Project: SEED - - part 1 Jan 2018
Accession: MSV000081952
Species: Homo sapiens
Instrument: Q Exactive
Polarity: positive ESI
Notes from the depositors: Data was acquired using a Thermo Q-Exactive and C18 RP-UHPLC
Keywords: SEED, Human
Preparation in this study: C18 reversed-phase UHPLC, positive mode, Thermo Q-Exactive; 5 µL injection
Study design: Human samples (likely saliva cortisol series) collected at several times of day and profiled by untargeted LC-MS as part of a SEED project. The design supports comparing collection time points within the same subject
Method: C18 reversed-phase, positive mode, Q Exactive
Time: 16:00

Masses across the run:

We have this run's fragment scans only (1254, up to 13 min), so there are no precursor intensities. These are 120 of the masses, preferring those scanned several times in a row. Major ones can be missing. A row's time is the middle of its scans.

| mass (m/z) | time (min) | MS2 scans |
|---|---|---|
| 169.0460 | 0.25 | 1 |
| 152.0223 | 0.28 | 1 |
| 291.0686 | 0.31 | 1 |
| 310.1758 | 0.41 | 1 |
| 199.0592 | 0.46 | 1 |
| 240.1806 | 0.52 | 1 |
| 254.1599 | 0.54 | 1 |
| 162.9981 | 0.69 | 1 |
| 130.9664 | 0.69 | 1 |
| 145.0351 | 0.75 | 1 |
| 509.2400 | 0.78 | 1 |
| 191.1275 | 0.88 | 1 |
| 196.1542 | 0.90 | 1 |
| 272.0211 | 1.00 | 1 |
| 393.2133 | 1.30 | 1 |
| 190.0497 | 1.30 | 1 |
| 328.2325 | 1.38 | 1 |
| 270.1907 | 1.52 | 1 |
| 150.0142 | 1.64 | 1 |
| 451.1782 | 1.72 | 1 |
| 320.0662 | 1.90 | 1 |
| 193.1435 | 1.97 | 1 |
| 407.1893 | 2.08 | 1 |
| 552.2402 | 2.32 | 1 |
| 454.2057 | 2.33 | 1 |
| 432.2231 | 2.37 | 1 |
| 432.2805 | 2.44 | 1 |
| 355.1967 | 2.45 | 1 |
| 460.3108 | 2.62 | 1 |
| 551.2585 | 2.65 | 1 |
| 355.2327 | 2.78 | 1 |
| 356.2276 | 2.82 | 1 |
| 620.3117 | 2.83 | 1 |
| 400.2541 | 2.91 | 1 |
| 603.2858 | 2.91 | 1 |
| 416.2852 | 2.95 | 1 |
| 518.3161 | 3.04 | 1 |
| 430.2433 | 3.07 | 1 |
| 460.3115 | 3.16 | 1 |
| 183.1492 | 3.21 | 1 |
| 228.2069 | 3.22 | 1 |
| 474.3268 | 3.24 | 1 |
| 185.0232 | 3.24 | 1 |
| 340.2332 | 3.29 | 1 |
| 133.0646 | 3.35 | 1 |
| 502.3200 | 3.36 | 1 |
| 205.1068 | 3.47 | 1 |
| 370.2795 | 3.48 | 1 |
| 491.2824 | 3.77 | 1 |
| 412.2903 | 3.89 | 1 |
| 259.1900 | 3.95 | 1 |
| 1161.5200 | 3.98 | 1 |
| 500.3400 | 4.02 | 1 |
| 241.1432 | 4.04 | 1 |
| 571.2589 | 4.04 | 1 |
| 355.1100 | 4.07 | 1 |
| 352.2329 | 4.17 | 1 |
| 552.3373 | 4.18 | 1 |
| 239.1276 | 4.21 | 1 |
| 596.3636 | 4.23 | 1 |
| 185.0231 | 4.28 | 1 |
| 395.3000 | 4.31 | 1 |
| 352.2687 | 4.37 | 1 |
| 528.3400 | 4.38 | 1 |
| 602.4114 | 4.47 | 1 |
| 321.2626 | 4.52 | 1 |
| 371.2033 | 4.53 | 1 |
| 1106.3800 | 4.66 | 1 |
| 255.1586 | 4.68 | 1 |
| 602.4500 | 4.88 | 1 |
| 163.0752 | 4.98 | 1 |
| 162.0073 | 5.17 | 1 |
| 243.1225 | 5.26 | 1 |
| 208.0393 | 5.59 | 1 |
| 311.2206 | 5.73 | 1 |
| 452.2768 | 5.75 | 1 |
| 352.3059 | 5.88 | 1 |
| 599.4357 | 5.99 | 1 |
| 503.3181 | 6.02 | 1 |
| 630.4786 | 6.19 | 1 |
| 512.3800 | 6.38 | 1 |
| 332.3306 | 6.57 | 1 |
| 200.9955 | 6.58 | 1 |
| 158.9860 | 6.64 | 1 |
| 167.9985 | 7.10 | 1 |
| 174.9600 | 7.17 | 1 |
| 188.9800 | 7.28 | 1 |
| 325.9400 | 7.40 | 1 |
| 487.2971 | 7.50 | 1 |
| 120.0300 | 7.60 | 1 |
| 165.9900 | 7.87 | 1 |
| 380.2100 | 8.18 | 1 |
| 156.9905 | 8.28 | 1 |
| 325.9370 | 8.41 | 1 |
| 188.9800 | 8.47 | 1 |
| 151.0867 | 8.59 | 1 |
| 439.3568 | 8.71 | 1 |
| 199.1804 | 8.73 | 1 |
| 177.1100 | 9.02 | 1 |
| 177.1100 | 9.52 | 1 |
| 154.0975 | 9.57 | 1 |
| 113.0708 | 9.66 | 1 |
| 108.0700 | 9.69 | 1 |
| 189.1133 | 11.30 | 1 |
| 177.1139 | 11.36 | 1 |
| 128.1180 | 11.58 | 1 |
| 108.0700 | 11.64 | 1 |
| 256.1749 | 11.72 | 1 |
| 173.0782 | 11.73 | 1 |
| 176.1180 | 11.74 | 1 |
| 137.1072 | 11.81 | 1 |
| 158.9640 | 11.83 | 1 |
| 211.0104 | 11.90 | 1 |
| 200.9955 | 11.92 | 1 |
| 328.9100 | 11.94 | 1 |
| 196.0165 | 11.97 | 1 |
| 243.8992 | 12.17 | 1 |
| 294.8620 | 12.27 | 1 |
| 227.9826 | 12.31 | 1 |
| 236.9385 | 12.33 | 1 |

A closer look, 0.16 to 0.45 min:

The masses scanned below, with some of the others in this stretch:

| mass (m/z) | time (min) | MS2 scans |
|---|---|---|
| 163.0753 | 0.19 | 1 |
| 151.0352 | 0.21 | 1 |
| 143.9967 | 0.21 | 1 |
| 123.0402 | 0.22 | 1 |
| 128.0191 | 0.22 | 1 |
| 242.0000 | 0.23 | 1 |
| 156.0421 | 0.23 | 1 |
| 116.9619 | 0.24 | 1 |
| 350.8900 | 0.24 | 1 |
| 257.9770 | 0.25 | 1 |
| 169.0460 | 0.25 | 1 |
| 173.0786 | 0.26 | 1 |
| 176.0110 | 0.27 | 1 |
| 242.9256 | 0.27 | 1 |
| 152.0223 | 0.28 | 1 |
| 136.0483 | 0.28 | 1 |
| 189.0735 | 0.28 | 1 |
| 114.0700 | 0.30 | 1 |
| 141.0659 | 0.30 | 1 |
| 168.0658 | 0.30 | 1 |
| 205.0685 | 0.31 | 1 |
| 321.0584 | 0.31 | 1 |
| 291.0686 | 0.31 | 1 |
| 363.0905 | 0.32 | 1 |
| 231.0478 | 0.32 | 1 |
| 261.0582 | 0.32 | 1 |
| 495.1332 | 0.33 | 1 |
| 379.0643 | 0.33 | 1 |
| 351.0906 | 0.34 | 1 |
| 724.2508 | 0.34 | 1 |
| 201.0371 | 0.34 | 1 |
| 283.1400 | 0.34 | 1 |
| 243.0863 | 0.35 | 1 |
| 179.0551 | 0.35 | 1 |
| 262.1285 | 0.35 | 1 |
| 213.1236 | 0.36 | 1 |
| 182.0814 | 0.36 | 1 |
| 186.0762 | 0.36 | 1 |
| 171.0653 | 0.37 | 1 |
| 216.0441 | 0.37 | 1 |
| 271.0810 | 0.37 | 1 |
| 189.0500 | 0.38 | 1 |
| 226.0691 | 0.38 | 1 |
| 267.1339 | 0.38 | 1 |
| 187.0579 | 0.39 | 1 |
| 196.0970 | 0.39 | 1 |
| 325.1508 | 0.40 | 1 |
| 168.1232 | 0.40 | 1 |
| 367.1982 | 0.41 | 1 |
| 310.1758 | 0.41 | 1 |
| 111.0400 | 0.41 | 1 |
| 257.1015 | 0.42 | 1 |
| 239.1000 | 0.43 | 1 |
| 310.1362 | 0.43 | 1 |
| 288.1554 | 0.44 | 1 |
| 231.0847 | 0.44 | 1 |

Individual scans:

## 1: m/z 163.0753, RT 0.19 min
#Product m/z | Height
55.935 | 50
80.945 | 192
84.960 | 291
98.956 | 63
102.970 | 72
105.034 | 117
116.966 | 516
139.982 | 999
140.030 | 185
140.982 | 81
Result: Composition C10H11O2+; not identified further. Much of the strong signal is not assigned to this ion.

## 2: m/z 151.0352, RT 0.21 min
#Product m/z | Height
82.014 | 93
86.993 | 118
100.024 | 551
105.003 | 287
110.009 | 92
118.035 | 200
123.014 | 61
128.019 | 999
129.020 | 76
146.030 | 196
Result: Likely magnesium adduct ion: MgC5H7N2O2+. Confidence 0.79.

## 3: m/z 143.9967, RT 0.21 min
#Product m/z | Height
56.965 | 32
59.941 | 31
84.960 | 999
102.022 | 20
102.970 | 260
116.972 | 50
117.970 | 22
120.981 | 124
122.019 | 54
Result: Likely calcium adduct ion: CaC4H5N2Na+. Confidence 0.80.

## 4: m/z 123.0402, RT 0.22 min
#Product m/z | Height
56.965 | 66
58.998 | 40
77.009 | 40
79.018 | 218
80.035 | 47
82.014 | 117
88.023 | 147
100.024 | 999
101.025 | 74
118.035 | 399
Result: Likely magnesium adduct ion: MgC4H7N2O+. A better scan would help confirm this. Confidence 0.85.

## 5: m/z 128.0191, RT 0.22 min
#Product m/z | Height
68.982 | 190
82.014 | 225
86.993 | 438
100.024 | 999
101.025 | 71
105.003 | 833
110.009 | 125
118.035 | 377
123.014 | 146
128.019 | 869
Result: Likely magnesium adduct ion: MgC3H6NO3+. Confidence 0.73.

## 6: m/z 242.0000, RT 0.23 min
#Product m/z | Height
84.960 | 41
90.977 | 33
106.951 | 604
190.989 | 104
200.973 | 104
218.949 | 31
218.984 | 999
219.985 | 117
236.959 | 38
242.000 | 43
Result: Likely inorganic or metal-containing ion. Confidence 0.80.

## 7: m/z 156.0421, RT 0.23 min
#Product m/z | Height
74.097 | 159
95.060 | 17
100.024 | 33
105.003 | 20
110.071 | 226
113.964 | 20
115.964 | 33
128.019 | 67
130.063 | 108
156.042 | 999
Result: Ion formula probably C3H11NO4P+. The call may need more than this one scan.

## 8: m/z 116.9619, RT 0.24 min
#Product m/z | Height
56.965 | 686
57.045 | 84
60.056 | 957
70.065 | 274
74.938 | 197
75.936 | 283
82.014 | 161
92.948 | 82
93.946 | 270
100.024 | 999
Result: Likely inorganic or metal-containing ion. A better scan would help confirm this. Confidence 0.78.

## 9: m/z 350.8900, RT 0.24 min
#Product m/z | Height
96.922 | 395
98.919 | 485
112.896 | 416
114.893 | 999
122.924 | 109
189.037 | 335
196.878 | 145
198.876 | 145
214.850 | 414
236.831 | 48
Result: Likely inorganic or metal-containing ion. Confidence 0.80.

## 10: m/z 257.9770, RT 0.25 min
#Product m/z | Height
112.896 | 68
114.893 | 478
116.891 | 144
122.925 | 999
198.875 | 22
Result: Likely inorganic or metal-containing ion. Confidence 0.80.

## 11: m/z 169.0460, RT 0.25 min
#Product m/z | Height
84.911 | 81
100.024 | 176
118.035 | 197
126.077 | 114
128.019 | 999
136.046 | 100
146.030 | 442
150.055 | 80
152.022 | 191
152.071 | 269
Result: Likely magnesium adduct ion: MgC5H9N2O3+. Confidence 0.93.

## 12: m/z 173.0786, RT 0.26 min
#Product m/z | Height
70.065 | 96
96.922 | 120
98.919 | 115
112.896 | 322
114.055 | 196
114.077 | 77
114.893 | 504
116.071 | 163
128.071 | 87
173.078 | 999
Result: Small ions: 128.071 C6H10NO2+, 116.071 C5H10NO2+, 114.055 C5H8NO2+, 70.065 C4H8N+. No confident formula. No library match.

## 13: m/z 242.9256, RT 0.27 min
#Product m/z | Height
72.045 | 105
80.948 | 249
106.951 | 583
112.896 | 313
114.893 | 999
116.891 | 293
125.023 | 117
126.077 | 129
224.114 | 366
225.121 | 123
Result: Likely inorganic or metal-containing ion. A better scan would help confirm this. Confidence 0.78.

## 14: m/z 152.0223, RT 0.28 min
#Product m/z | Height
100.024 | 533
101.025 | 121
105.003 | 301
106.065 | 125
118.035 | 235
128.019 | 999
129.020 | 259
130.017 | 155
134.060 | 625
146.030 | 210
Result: Precursor loses H2S to 118.035. No confident formula. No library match.

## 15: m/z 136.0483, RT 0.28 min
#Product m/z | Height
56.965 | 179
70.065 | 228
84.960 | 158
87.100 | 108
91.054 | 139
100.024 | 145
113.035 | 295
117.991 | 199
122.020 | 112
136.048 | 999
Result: No confident formula. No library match.

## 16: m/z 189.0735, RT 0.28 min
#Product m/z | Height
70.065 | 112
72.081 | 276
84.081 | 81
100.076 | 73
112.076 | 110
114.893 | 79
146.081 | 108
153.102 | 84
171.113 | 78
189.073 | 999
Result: Small ions: 112.076 C6H10NO+, 84.081 C5H10N+, 70.065 C4H8N+. No confident formula. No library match.

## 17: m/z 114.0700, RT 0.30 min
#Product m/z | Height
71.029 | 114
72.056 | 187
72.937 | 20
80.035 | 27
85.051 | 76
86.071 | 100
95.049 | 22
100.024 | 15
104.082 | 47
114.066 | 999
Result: No confident formula. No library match.

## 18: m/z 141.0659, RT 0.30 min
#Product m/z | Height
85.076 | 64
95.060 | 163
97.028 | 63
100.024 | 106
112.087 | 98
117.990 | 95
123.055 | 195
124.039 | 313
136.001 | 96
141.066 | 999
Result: Composition C6H9N2O2+; not identified further. Confidence 0.97.
Peak assignments:
85.076 C4H9N2+
95.060 C5H7N2+
97.028 C5H5O2+
123.055 C6H7N2O+
124.039 C6H6NO2+
141.066 C6H9N2O2+ precursor

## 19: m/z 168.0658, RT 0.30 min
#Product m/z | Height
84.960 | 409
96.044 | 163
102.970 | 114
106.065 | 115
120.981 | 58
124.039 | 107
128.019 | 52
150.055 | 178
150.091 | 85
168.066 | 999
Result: Ion formula probably C8H10NO3+.

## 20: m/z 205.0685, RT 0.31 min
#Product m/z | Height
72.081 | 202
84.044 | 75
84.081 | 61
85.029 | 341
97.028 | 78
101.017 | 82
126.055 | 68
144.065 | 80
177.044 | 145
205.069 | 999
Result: Small ions: 126.055 C6H8NO2+, 84.081 C5H10N+, 84.044 C4H6NO+. No confident formula. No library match.

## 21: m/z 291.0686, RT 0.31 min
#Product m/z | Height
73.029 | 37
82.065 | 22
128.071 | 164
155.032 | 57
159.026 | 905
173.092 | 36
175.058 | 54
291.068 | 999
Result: Precursor loses C5H8O4 to 159.026. Small ions: 128.071 C6H10NO2+. No confident formula. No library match.

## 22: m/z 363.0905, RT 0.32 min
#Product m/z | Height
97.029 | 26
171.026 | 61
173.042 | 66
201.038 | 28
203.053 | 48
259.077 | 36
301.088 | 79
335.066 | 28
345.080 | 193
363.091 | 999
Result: Precursor loses H2O to 345.080, C6H10O5 to 201.038. Small ions: 97.029 C5H5O2+. Tentative formulas, best first: C19H15N4O2S+, score 0.37; C13H16N4NaO7+, score 0.09. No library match.

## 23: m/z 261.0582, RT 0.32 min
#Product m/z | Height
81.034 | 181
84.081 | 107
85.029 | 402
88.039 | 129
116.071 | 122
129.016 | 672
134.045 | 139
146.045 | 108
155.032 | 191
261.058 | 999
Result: Precursor loses C5H8O4 to 129.016. Small ions: 88.039 C3H6NO2+, 85.029 C4H5O2+, 81.034 C5H5O+. No confident formula. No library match.

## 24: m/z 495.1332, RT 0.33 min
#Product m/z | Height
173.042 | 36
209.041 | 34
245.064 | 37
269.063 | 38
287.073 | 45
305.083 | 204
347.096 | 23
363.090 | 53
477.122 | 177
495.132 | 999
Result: Precursor loses H2O to 477.122, C5H8O4 to 363.090. Tentative formulas, best first: C17H28NaO15+, score 0.16. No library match.

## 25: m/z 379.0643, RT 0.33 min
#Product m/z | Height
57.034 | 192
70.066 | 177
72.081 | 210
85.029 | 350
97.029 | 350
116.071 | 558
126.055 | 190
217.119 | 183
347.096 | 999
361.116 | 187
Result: Small ions: 126.055 C6H8NO2+, 116.071 C5H10NO2+, 97.029 C5H5O2+, 85.029 C4H5O2+, 72.081 C4H10N+, 70.066 C4H8N+, 57.034 C3H5O+. No confident formula. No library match.

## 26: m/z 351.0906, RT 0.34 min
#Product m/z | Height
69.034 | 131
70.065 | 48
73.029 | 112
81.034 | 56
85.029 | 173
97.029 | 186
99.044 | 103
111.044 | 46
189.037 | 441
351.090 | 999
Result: Precursor loses C6H10O5 to 189.037. Small ions: 111.044 C6H7O2+, 99.044 C5H7O2+, 97.029 C5H5O2+, 85.029 C4H5O2+, 81.034 C5H5O+, 73.029 C3H5O2+, 70.065 C4H8N+, 69.034 C4H5O+. No confident formula. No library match.

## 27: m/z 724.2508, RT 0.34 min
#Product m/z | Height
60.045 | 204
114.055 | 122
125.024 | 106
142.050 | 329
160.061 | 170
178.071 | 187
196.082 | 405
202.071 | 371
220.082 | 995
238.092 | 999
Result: Ion formula probably C26H46NO22+. Confidence 0.84.
Peak assignments:
60.045 C2H6NO+
114.055 C5H8NO2+
125.024 C6H5O3+
142.050 C6H8NO3+
160.061 C6H10NO4+
178.071 C6H12NO5+
196.082 C6H14NO6+
202.071 C8H12NO5+
220.082 C8H14NO6+
238.092 C8H16NO7+

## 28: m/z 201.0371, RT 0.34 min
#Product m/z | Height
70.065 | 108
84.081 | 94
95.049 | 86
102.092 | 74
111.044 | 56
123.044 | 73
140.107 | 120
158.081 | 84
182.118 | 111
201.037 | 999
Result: No confident formula. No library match.

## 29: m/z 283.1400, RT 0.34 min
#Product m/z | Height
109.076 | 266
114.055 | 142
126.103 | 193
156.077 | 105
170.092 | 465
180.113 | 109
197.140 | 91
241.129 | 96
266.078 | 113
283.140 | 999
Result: C12H19N4O4+; most likely C12H18N4O4 as [M+H]+. No structure assigned. Confidence 0.93. Class: Peptidomimetics.
Chance of each structure for C12H18N4O4 [M+H]+:
0.23 CC(=O)NCCC(=O)NC(Cc1cncn1C)C(=O)O (in silico)
0.77 not listed
Peak assignments:
109.076 C6H9N2+
114.055 C5H8NO2+
126.103 C6H12N3+
156.077 C6H10N3O2+
170.092 C7H12N3O2+
180.113 C9H14N3O+
197.140 C9H17N4O+
241.129 C10H17N4O3+
283.140 C12H19N4O4+ precursor

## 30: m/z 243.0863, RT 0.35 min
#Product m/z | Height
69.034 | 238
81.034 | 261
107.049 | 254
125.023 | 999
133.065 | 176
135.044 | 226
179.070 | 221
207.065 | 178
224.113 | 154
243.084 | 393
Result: C11H15O6+; most likely C11H14O6 as [M+H]+. No structure assigned. Confidence 0.81.
Peak assignments:
69.034 C4H5O+
81.034 C5H5O+
107.049 C7H7O+
125.023 C6H5O3+
133.065 C9H9O+
135.044 C8H7O2+
179.070 C10H11O3+
207.065 C11H11O4+
243.084 C11H15O6+ precursor

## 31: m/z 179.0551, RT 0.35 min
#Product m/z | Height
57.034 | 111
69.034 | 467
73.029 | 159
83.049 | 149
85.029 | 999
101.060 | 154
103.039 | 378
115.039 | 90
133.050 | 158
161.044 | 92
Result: Composition C6H11O6+; not identified further. Confidence 1.00.
Peak assignments:
57.034 C3H5O+
69.034 C4H5O+
73.029 C3H5O2+
83.049 C5H7O+
85.029 C4H5O2+
101.060 C5H9O2+
103.039 C4H7O3+
115.039 C5H7O3+
133.050 C5H9O4+
161.044 C6H9O5+

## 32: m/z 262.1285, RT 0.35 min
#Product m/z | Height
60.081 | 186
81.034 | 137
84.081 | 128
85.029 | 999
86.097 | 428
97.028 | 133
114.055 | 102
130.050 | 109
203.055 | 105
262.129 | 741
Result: acylcarnitine; CAR 4:1;O2; C11H19NO6; [M+H]+.
Peak assignments:
60.081 C3H10N+
81.034 C5H5O+
84.081 C5H10N+
85.029 C4H5O2+
86.097 C5H12N+
97.028 C5H5O2+
114.055 C5H8NO2+
130.050 C5H8NO3+
203.055 C8H11O6+
262.129 C11H20NO6+ precursor

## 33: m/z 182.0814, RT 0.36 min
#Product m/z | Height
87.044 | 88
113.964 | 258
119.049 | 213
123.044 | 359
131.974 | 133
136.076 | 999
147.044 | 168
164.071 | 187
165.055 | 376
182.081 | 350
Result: Composition C9H12NO3+; not identified further. Confidence 1.00.
Peak assignments:
87.044 C4H7O2+
119.049 C8H7O+
123.044 C7H7O2+
136.076 C8H10NO+
147.044 C9H7O2+
164.071 C9H10NO2+
165.055 C9H9O3+
182.081 C9H12NO3+ precursor

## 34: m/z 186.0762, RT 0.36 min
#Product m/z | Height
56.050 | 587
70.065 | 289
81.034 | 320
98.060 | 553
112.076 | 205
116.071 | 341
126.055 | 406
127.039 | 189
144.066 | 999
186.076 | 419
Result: Composition C8H12NO4+; not identified further. Confidence 0.99.
Peak assignments:
56.050 C3H6N+
70.065 C4H8N+
81.034 C5H5O+
98.060 C5H8NO+
112.076 C6H10NO+
116.071 C5H10NO2+
126.055 C6H8NO2+
127.039 C6H7O3+
144.066 C6H10NO3+
186.076 C8H12NO4+ precursor

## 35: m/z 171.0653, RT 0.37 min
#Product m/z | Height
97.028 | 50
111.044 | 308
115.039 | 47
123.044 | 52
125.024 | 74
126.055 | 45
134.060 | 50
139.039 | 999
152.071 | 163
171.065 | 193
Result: C8H11O4+; most likely C8H10O4 as [M+H]+. No structure assigned. Confidence 0.85.
Peak assignments:
97.028 C5H5O2+
111.044 C6H7O2+
115.039 C5H7O3+
123.044 C7H7O2+
125.024 C6H5O3+
139.039 C7H7O3+
171.065 C8H11O4+ precursor

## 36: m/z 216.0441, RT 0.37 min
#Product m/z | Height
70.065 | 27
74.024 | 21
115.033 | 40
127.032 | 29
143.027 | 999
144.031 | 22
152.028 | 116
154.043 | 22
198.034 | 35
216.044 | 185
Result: Ion formula probably C7H10N3O3S+. Confidence 0.79.
Peak assignments:
143.027 C5H7N2OS+
152.028 C6H6N3S+
216.044 C7H10N3O3S+ precursor

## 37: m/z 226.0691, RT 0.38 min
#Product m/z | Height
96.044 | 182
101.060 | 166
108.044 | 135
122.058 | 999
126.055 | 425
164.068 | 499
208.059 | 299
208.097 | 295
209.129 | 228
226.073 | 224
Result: Precursor loses H2O to 208.059. Small ions: 126.055 C6H8NO2+, 108.044 C6H6NO+, 101.060 C5H9O2+, 96.044 C5H6NO+. Tentative formulas, best first: C8H13NNaO5+, score 0.20. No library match.

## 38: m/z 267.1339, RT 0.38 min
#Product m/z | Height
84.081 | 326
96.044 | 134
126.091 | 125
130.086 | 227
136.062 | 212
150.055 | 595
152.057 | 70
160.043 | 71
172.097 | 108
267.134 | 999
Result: Ion formula probably C13H19N2O4+. This ion alone may not settle the call. Confidence 0.70.
Peak assignments:
84.081 C5H10N+
96.044 C5H6NO+
126.091 C7H12NO+
130.086 C6H12NO2+
150.055 C8H8NO2+
172.097 C8H14NO3+
267.134 C13H19N2O4+ precursor

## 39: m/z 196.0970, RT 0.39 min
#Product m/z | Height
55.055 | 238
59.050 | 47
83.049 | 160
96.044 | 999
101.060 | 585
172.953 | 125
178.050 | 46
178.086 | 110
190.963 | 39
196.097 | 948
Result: Composition C10H14NO3+; not identified further. Confidence 0.99.
Chance of each structure for C10H13NO3 [M+H]+:
0.14 5-(4-oxo-1-pyridinyl)pentanoic acid, O=C(O)CCCCn1ccc(=O)cc1
0.03 O=C([O-])CCCC[n+]1cccc(O)c1 (in silico)
0.83 not listed
Peak assignments:
55.055 C4H7+
59.050 C3H7O+
83.049 C5H7O+
96.044 C5H6NO+
101.060 C5H9O2+
178.086 C10H12NO2+
196.097 C10H14NO3+ precursor

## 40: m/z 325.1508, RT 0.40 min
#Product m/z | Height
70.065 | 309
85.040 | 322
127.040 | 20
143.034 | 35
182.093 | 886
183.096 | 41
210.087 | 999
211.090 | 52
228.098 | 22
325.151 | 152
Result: Ion formula probably C14H21N4O5+. Confidence 0.51.
Peak assignments:
70.065 C4H8N+
85.040 C3H5N2O+
182.093 C8H12N3O2+
210.087 C9H12N3O3+
325.151 C14H21N4O5+ precursor

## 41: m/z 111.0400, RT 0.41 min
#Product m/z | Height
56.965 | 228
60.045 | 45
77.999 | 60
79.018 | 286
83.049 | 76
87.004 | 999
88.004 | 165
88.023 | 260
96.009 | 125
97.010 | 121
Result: No confident formula. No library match.

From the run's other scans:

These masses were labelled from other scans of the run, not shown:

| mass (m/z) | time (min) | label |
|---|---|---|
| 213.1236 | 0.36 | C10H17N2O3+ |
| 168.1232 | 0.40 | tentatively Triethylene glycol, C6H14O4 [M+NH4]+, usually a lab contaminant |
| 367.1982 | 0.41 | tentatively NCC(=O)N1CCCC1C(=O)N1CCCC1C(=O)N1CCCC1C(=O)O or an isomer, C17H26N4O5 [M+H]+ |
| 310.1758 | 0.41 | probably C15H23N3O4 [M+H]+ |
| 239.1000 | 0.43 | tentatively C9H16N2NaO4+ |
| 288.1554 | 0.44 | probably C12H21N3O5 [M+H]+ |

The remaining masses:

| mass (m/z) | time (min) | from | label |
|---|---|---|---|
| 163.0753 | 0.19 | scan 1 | probably C10H11O2+ (the spectrum may be mixed) |
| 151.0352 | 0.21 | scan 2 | probably a magnesium adduct ion |
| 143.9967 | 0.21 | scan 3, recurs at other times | probably a calcium adduct ion (perhaps background, or a peak's tail) |
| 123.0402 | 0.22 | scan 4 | probably a magnesium adduct ion |
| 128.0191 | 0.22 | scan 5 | probably a magnesium adduct ion |
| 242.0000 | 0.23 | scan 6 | probably an inorganic or metal-containing ion |
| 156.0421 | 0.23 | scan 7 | tentatively C3H11NO4P+ |
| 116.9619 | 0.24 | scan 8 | probably an inorganic or metal-containing ion |
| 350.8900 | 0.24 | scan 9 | probably an inorganic or metal-containing ion |
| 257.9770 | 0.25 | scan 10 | probably an inorganic or metal-containing ion |
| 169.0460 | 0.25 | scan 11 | probably a magnesium adduct ion |
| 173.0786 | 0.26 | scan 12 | unknown |
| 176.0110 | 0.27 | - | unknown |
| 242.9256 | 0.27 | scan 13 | probably an inorganic or metal-containing ion |
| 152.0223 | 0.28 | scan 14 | unknown |
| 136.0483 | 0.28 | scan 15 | unknown |
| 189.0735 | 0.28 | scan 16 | unknown |
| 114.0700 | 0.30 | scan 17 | unknown |
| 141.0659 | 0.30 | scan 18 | C6H9N2O2+ |
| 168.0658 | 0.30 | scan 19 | tentatively C8H10NO3+ |
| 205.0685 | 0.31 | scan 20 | unknown |
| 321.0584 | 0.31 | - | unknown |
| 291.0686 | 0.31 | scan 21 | unknown |
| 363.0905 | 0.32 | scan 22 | unknown |
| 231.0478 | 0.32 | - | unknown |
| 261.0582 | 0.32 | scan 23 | unknown |
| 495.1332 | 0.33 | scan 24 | unknown |
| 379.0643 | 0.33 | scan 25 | unknown |
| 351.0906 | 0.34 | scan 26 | unknown |
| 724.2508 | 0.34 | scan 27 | tentatively C26H46NO22+ |
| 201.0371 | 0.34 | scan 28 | unknown |
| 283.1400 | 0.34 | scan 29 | probably C12H18N4O4 [M+H]+ |
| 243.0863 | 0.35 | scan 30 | probably C11H14O6 [M+H]+ |
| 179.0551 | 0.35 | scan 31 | C6H11O6+ |
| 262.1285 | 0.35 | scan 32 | CAR 4:1;O2, C11H19NO6 [M+H]+ |
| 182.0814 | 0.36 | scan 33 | C9H12NO3+ |
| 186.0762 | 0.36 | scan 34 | C8H12NO4+ |
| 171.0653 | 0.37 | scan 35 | probably C8H10O4 [M+H]+ |
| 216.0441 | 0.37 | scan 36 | tentatively C7H10N3O3S+ |
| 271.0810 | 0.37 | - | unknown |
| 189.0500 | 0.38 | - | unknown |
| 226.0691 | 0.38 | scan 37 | unknown |
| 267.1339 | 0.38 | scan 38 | tentatively C13H19N2O4+ |
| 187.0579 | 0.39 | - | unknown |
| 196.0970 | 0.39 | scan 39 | C10H14NO3+ |
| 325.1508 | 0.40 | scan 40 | tentatively C14H21N4O5+ |
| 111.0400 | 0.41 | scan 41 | unknown |
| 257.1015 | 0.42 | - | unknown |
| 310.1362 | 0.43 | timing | probably [M+Na]+ of the molecule that gives 288.1554 (C12H21N3O5) |
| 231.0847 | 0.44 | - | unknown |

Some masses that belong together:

- At 0.44 min, 2 masses probably come from one molecule, C12H21N3O5: 288.1554 [M+H]+ and 310.1362 [M+Na]+.